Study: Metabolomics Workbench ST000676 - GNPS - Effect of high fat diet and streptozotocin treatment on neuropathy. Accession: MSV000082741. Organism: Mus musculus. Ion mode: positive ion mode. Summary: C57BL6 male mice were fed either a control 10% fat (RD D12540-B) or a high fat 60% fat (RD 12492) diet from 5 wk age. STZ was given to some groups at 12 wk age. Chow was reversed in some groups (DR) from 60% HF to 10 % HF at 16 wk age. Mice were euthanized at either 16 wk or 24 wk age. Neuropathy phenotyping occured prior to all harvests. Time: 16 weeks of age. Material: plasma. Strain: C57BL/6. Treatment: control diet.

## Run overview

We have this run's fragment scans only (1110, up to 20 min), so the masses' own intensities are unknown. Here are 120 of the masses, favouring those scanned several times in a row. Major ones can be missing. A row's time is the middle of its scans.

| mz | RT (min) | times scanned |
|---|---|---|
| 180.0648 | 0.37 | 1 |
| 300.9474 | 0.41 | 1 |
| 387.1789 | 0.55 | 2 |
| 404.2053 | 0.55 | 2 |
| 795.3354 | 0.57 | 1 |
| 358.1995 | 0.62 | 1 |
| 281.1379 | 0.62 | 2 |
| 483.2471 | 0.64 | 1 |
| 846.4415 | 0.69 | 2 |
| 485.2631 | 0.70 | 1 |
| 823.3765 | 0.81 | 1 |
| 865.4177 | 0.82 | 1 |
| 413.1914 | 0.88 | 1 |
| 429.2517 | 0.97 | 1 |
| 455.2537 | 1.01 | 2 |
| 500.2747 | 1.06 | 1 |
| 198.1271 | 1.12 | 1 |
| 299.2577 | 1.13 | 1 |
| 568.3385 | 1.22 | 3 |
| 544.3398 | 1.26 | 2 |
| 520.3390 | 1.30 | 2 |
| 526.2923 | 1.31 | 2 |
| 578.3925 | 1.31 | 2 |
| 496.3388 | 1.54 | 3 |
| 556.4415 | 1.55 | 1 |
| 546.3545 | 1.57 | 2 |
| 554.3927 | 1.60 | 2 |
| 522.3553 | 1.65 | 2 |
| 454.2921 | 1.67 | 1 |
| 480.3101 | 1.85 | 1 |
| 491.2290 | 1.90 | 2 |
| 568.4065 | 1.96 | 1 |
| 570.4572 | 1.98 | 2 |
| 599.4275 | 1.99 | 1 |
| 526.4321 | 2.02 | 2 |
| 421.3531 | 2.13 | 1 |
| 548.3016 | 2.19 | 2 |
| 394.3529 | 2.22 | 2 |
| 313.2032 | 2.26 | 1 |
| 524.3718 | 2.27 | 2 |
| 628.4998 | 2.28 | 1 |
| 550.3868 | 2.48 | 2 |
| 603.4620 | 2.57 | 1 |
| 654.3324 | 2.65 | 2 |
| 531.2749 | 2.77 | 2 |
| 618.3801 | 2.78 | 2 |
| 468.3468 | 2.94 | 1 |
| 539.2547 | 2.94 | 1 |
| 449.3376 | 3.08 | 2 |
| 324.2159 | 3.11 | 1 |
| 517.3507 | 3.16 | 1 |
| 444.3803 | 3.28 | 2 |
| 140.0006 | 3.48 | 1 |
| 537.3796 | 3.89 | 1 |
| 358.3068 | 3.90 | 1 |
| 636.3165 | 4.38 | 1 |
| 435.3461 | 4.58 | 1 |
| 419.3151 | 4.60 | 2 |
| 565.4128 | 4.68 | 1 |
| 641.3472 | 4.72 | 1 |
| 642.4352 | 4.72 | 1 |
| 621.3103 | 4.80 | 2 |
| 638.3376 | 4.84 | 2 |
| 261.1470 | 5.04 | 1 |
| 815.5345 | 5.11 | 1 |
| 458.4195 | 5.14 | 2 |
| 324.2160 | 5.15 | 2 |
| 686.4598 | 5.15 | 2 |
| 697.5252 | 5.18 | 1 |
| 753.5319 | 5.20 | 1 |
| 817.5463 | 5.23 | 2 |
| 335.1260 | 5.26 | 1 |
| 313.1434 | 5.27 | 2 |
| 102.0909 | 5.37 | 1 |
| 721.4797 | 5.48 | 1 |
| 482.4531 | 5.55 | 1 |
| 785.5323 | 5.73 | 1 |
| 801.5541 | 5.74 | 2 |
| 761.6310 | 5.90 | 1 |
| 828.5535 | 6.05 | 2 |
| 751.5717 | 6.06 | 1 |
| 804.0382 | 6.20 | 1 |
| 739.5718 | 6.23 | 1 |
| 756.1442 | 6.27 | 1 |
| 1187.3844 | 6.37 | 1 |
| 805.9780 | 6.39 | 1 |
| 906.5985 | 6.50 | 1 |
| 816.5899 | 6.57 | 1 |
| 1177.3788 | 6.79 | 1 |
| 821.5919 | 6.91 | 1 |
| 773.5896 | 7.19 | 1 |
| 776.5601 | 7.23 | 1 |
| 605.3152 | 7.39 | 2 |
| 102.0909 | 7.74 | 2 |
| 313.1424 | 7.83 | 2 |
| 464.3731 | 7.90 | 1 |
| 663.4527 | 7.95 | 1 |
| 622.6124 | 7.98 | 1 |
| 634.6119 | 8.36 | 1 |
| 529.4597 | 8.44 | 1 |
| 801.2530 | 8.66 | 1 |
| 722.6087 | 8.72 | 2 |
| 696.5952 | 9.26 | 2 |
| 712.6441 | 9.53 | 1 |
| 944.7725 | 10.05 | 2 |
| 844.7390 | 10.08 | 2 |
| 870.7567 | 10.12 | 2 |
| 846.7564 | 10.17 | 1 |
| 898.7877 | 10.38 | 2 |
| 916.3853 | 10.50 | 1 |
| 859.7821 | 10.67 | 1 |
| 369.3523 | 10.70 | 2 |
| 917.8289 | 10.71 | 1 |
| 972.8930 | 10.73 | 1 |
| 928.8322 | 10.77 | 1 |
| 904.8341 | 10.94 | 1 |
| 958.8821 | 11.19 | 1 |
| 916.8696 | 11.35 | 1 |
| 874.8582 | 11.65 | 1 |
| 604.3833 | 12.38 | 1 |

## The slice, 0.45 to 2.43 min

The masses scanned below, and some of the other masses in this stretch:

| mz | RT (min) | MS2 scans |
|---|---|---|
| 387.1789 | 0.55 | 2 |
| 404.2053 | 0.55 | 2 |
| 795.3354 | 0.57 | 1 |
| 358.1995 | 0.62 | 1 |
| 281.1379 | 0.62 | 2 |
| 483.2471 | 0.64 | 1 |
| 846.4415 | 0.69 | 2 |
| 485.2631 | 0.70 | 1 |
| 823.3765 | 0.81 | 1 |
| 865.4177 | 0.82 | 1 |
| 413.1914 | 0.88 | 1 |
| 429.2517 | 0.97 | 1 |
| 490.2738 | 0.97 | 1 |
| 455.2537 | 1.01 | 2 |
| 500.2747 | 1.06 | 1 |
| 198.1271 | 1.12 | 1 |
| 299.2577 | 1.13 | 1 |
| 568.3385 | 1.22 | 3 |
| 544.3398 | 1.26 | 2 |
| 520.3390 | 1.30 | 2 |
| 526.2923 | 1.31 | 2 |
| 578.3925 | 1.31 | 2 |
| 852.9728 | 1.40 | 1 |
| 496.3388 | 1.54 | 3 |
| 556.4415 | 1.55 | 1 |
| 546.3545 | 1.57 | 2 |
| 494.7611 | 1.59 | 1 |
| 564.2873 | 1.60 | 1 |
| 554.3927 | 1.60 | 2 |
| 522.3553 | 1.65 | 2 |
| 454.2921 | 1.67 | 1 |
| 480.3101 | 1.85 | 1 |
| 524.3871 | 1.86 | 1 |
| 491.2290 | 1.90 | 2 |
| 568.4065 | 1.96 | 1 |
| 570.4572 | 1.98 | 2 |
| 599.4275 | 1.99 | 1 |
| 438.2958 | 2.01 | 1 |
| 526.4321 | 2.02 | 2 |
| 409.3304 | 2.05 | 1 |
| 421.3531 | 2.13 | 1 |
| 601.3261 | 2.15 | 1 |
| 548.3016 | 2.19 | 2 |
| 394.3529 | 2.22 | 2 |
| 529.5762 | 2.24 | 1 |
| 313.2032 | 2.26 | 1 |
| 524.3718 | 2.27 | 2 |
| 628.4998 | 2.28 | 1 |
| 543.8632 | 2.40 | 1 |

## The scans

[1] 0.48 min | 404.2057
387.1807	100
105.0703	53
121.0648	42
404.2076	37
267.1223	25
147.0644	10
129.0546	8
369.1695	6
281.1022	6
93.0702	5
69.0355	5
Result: Ion C22H30NO6+, likely [M+NH4]+ of C22H26O6; structure open.
Chance of each structure for C22H26O6 [M+NH4]+:
- Cc1ccc(C2OC3COC(c4ccc(C)cc4)OC3C(C(O)CO)O2)cc1: 47%
- Cc1cccc(C2OC3COC(c4cccc(C)c4)OC3C(C(O)CO)O2)c1: 6%
- Cc1ccccc1C1OC2COC(c3ccccc3C)OC2C(C(O)CO)O1: 5%
- Cc1ccc(C2OCC(C3OC(c4ccc(C)cc4)OC3C(O)CO)O2)cc1: 4%
- something else: 38%
Assigned peaks:
- 93.0702 C7H9+
- 105.0703 C8H9+
- 121.0648 C8H9O+
- 129.0546 C6H9O3+
- 147.0644 C6H11O4+
- 267.1223 C14H19O5+
- 281.1022 C14H17O6+
- 369.1695 C22H25O5+ loss of H2O + NH3
- 387.1807 C22H27O6+ loss of NH3
- 404.2076 C22H30NO6+ (precursor)

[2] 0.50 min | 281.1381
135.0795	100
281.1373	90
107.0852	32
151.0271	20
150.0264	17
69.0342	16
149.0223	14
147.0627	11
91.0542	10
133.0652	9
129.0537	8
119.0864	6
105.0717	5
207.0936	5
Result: Ion formula C15H21O5+; adduct and structure open.
Assigned peaks:
- 69.0342 C4H5O+
- 91.0542 C7H7+
- 107.0852 C8H11+
- 119.0864 C9H11+
- 129.0537 C6H9O3+
- 133.0652 C9H9O+
- 135.0795 C9H11O+
- 149.0223 C8H5O3+
- 281.1373 C15H21O5+ (precursor)

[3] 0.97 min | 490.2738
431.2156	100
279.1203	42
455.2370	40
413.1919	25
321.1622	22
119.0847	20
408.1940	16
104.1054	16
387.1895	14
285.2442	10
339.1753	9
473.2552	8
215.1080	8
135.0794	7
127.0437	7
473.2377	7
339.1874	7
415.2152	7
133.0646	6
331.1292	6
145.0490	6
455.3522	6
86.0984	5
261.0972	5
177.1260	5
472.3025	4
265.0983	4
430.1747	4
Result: Mass differences fit H2O + NH3 to 455.2370. Low-mass fragments fit 119.0847 C9H11+.

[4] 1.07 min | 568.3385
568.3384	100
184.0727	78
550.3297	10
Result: Ion formula C30H51NO7P+; adduct and structure open.
Assigned peaks:
- 184.0727 C5H15NO4P+
- 550.3297 C30H49NO6P+ loss of H2O
- 568.3384 C30H51NO7P+ (precursor)

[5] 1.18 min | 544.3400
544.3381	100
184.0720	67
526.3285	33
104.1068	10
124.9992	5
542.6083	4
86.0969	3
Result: Fragments are those of a lysophosphatidylcholine. Mass fits LPC 20:4, C28H50NO7P, as [M+H]+.
Assigned peaks:
- 86.0969 C5H12N+
- 104.1068 C5H14NO+
- 124.9992 C2H6O4P+
- 184.0720 C5H15NO4P+
- 526.3285 C28H49NO6P+ loss of H2O
- 544.3381 C28H51NO7P+ (precursor)

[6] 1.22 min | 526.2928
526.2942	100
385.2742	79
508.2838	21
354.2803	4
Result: Level 3: LPE 22:6 | C27H44NO7P | [M+H]+.
Assigned peaks:
- 354.2803 C24H36NO+
- 385.2742 C25H37O3+
- 508.2838 C27H43NO6P+ loss of H2O
- 526.2942 C27H45NO7P+ (precursor)

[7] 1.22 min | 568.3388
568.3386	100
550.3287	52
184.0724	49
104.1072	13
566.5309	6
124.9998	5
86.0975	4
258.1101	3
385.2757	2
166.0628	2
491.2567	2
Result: LPC 22:6, C30H50NO7P, [M+H]+; lysophosphatidylcholine by its class-specific fragments.
Assigned peaks:
- 104.1072 C5H14NO+
- 124.9998 C2H6O4P+
- 166.0628 C5H13NO3P+
- 184.0724 C5H15NO4P+
- 258.1101 C8H21NO6P+
- 491.2567 C27H40O6P+
- 550.3287 C30H49NO6P+ loss of H2O
- 568.3386 C30H51NO7P+ (precursor)

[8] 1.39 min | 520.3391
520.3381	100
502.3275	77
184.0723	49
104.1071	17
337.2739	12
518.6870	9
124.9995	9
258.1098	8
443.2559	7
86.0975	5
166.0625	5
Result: lysophosphatidylcholine; LPC 18:2; C26H50NO7P; [M+H]+.
Assigned peaks:
- 104.1071 C5H14NO+
- 124.9995 C2H6O4P+
- 166.0625 C5H13NO3P+
- 184.0723 C5H15NO4P+
- 258.1098 C8H21NO6P+
- 337.2739 C21H37O3+
- 443.2559 C23H40O6P+
- 502.3275 C26H49NO6P+ loss of H2O
- 520.3381 C26H51NO7P+ (precursor)

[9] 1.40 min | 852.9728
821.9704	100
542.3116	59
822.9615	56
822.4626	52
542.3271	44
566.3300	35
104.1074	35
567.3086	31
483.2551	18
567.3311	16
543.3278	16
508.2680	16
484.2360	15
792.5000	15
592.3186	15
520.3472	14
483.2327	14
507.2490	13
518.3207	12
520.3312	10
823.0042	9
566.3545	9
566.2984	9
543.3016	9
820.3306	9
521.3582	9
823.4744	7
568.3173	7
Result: Mass differences fit CH2O to 822.9615. Low-mass fragments fit 104.1074 C5H14NO+. Possible markers: 104.1074 (choline).

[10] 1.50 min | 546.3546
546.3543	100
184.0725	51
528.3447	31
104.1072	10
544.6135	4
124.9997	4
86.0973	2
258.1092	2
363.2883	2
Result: Fragments are those of a lysophosphatidylcholine. Mass fits LPC 20:3, C28H52NO7P, as [M+H]+.
Assigned peaks:
- 86.0973 C5H12N+
- 104.1072 C5H14NO+
- 124.9997 C2H6O4P+
- 184.0725 C5H15NO4P+
- 258.1092 C8H21NO6P+
- 363.2883 C23H39O3+
- 528.3447 C28H51NO6P+ loss of H2O
- 546.3543 C28H53NO7P+ (precursor)

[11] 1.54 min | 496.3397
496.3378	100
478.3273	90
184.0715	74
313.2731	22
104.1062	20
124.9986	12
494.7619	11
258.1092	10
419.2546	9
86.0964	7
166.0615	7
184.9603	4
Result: Fragments are those of a lysophosphatidylcholine. Mass fits LPC 16:0, C24H50NO7P, as [M+H]+. The spectrum gives chain length, not branching or attachment site.
Assigned peaks:
- 86.0964 C5H12N+
- 104.1062 C5H14NO+
- 124.9986 C2H6O4P+
- 166.0615 C5H13NO3P+
- 258.1092 C8H21NO6P+
- 313.2731 C19H37O3+
- 419.2546 C21H40O6P+
- 478.3273 C24H49NO6P+ loss of H2O
- 496.3378 C24H51NO7P+ (precursor)

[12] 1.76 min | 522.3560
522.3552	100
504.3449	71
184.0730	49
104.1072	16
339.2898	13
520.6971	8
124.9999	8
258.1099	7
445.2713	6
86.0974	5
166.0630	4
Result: Fragments are those of a lysophosphatidylcholine. Mass fits LPC 18:1, C26H52NO7P, as [M+H]+. The chain is known only by its carbons and double bonds.
Assigned peaks:
- 86.0974 C5H12N+
- 104.1072 C5H14NO+
- 124.9999 C2H6O4P+
- 166.0630 C5H13NO3P+
- 184.0730 C5H15NO4P+
- 258.1099 C8H21NO6P+
- 339.2898 C21H39O3+
- 445.2713 C23H42O6P+
- 504.3449 C26H51NO6P+ loss of H2O
- 522.3552 C26H53NO7P+ (precursor)

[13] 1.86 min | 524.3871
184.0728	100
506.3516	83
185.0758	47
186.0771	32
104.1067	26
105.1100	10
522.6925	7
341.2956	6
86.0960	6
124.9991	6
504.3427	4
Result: Low-mass fragments fit 104.1067 C5H14NO+, 86.0960 C5H12N+. Possible markers: 104.1067 (choline).

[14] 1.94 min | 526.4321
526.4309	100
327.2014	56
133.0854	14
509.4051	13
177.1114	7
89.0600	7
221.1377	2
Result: Ion C27H60NO8+, likely [M+NH4]+ of C27H56O8; structure open.
Assigned peaks:
- 327.2014 C14H31O8+
- 509.4051 C27H57O8+ loss of NH3
- 526.4309 C27H60NO8+ (precursor)

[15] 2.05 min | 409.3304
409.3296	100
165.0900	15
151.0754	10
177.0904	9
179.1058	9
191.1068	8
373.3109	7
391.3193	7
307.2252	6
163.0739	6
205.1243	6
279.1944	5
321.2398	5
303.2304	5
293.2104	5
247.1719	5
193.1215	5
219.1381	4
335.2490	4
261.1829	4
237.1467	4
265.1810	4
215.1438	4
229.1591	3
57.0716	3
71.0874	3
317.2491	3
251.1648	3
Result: Level 4: C25H44O4 | [M+H]+.
Assigned peaks:
- 151.0754 C9H11O2+
- 165.0900 C10H13O2+
- 177.0904 C11H13O2+
- 179.1058 C11H15O2+
- 191.1068 C12H15O2+
- 193.1215 C12H17O2+
- 215.1438 C15H19O+
- 219.1381 C14H19O2+
- 237.1467 C14H21O3+
- 251.1648 C15H23O3+
- 265.1810 C16H25O3+
- 279.1944 C17H27O3+
- 293.2104 C18H29O3+
- 307.2252 C19H31O3+
- 321.2398 C20H33O3+ loss of C5H12O
- 373.3109 C25H41O2+ loss of 2 H2O
- 391.3193 C25H43O3+ loss of H2O
- 409.3296 C25H45O4+ (precursor)

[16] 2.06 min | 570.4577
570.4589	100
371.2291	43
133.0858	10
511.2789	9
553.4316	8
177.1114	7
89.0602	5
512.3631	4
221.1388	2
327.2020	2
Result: Ion C29H64NO9+, likely [M+NH4]+ of C29H60O9; structure open. Class: Organooxygen compounds.
Chance of each structure for C29H60O9 [M+NH4]+:
- CCCCCCCCCCCC(C)OCCOCCOCCOCCOCCOCCOCCOCCO: 23%
- CCCCCCCCCCCCCOCCOCCOCCOCCOCCOCCOCCOCCO: 6%
- CCCCCCC(CCCCCC)OCCOCCOCCOCCOCCOCCOCCOCCO (in silico): 3%
- something else: 68%
Assigned peaks:
- 89.0602 C4H9O2+
- 133.0858 C6H13O3+
- 177.1114 C8H17O4+
- 221.1388 C10H21O5+
- 327.2020 C14H31O8+
- 371.2291 C16H35O9+
- 553.4316 C29H61O9+ loss of NH3
- 570.4589 C29H64NO9+ (precursor)

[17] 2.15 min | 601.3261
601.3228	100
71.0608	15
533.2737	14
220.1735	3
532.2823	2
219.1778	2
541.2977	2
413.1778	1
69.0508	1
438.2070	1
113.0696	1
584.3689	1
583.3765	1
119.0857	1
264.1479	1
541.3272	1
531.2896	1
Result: Low-mass fragments fit 119.0857 C9H11+, 71.0608 C3H7N2+.

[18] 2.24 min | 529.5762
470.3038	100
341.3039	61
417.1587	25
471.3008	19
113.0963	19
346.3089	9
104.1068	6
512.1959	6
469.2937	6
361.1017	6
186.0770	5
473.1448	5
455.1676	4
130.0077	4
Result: Low-mass fragments fit 113.0963 C7H13O+, 104.1068 C5H14NO+.

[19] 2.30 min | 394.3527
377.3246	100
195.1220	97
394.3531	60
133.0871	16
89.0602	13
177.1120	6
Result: Ion C21H48NO5+, likely [M+NH4]+ of C21H44O5; structure open. Class: Organooxygen compounds.
Chance of each structure for C21H44O5 [M+NH4]+:
- 2-[2-[2-(2-tridecoxyethoxy)ethoxy]ethoxy]ethanol, CCCCCCCCCCCCCOCCOCCOCCOCCO: 26%
- 2-[2-[2-[2-(11-methyldodecoxy)ethoxy]ethoxy]ethoxy]ethanol, CC(C)CCCCCCCCCCOCCOCCOCCOCCO: 3%
- something else: 71%
Assigned peaks:
- 195.1220 C8H19O5+
- 377.3246 C21H45O5+ loss of NH3
- 394.3531 C21H48NO5+ (precursor)

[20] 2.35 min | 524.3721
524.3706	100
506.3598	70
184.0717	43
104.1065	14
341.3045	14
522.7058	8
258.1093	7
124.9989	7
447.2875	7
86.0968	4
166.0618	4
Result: Lipid: LPC 18:0 (C26H54NO7P, [M+H]+).
Assigned peaks:
- 86.0968 C5H12N+
- 104.1065 C5H14NO+
- 124.9989 C2H6O4P+
- 166.0618 C5H13NO3P+
- 258.1093 C8H21NO6P+
- 341.3045 C21H41O3+
- 447.2875 C23H44O6P+
- 506.3598 C26H53NO6P+ loss of H2O
- 524.3706 C26H55NO7P+ (precursor)

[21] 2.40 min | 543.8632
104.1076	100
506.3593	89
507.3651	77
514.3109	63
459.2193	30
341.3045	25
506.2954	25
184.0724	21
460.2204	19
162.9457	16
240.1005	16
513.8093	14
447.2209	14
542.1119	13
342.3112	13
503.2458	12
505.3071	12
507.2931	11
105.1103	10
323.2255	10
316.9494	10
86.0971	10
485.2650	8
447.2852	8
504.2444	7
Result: Low-mass fragments fit 104.1076 C5H14NO+, 86.0971 C5H12N+. Possible markers: 104.1076 (choline).

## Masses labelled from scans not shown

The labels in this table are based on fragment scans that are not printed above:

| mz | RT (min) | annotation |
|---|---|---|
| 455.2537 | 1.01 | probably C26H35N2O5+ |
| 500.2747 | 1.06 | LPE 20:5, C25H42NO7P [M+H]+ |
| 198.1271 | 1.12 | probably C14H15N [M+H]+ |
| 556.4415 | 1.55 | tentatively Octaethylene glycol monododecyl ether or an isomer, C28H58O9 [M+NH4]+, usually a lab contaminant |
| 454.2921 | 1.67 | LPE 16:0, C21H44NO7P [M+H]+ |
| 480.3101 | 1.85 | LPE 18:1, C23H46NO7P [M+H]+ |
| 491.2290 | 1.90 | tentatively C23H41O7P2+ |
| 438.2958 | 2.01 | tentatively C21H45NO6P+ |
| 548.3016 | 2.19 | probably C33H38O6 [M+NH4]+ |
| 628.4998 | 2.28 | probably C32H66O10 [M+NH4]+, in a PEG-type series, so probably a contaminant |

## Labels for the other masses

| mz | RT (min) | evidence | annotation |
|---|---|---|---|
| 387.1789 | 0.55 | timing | probably [M+H]+ of the molecule that gives 404.2053 (C22H26O6) |
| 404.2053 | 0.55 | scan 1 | probably C22H26O6 [M+NH4]+ |
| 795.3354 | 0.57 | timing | probably [2M+Na]+ of the molecule that gives 404.2053 (C22H26O6) |
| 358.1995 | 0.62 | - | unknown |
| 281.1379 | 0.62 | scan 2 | C15H21O5+ |
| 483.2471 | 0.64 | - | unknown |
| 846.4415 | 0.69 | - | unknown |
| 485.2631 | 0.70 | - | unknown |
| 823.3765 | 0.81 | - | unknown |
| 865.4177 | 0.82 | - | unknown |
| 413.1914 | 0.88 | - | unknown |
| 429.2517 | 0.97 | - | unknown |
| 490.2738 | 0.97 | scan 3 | unknown |
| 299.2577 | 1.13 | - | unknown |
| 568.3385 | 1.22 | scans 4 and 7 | LPC 22:6, C30H50NO7P [M+H]+ |
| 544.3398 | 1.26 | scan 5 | LPC 20:4, C28H50NO7P [M+H]+ |
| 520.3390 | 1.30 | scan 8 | LPC 18:2, C26H50NO7P [M+H]+ |
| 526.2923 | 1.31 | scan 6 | LPE 22:6, C27H44NO7P [M+H]+ |
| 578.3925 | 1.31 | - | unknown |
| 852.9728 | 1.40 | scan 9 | unknown |
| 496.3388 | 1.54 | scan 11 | LPC 16:0, C24H50NO7P [M+H]+ |
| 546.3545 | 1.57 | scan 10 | LPC 20:3, C28H52NO7P [M+H]+ |
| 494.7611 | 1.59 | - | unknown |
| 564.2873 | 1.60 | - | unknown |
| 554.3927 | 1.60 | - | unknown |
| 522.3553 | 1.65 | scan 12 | LPC 18:1, C26H52NO7P [M+H]+ |
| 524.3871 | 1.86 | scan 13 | unknown |
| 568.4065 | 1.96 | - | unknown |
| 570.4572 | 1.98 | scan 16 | probably C29H60O9 [M+NH4]+, in a PEG-type series, so probably a contaminant |
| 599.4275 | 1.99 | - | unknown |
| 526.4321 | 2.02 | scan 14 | probably C27H56O8 [M+NH4]+, in a PEG-type series, so probably a contaminant |
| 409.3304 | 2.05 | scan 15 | probably C25H44O4 [M+H]+ |
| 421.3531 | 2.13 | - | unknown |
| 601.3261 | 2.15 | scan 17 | unknown |
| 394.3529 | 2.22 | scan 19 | probably C21H44O5 [M+NH4]+, in a PEG-type series, so probably a contaminant |
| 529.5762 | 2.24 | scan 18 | unknown |
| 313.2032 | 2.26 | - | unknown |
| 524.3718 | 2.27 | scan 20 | LPC 18:0, C26H54NO7P [M+H]+ |
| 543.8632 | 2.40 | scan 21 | unknown |

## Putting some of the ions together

- At 0.55 min, 3 masses probably come from one molecule, C22H26O6: 404.2053 [M+NH4]+, 387.1789 [M+H]+ and 795.3354 [2M+Na]+.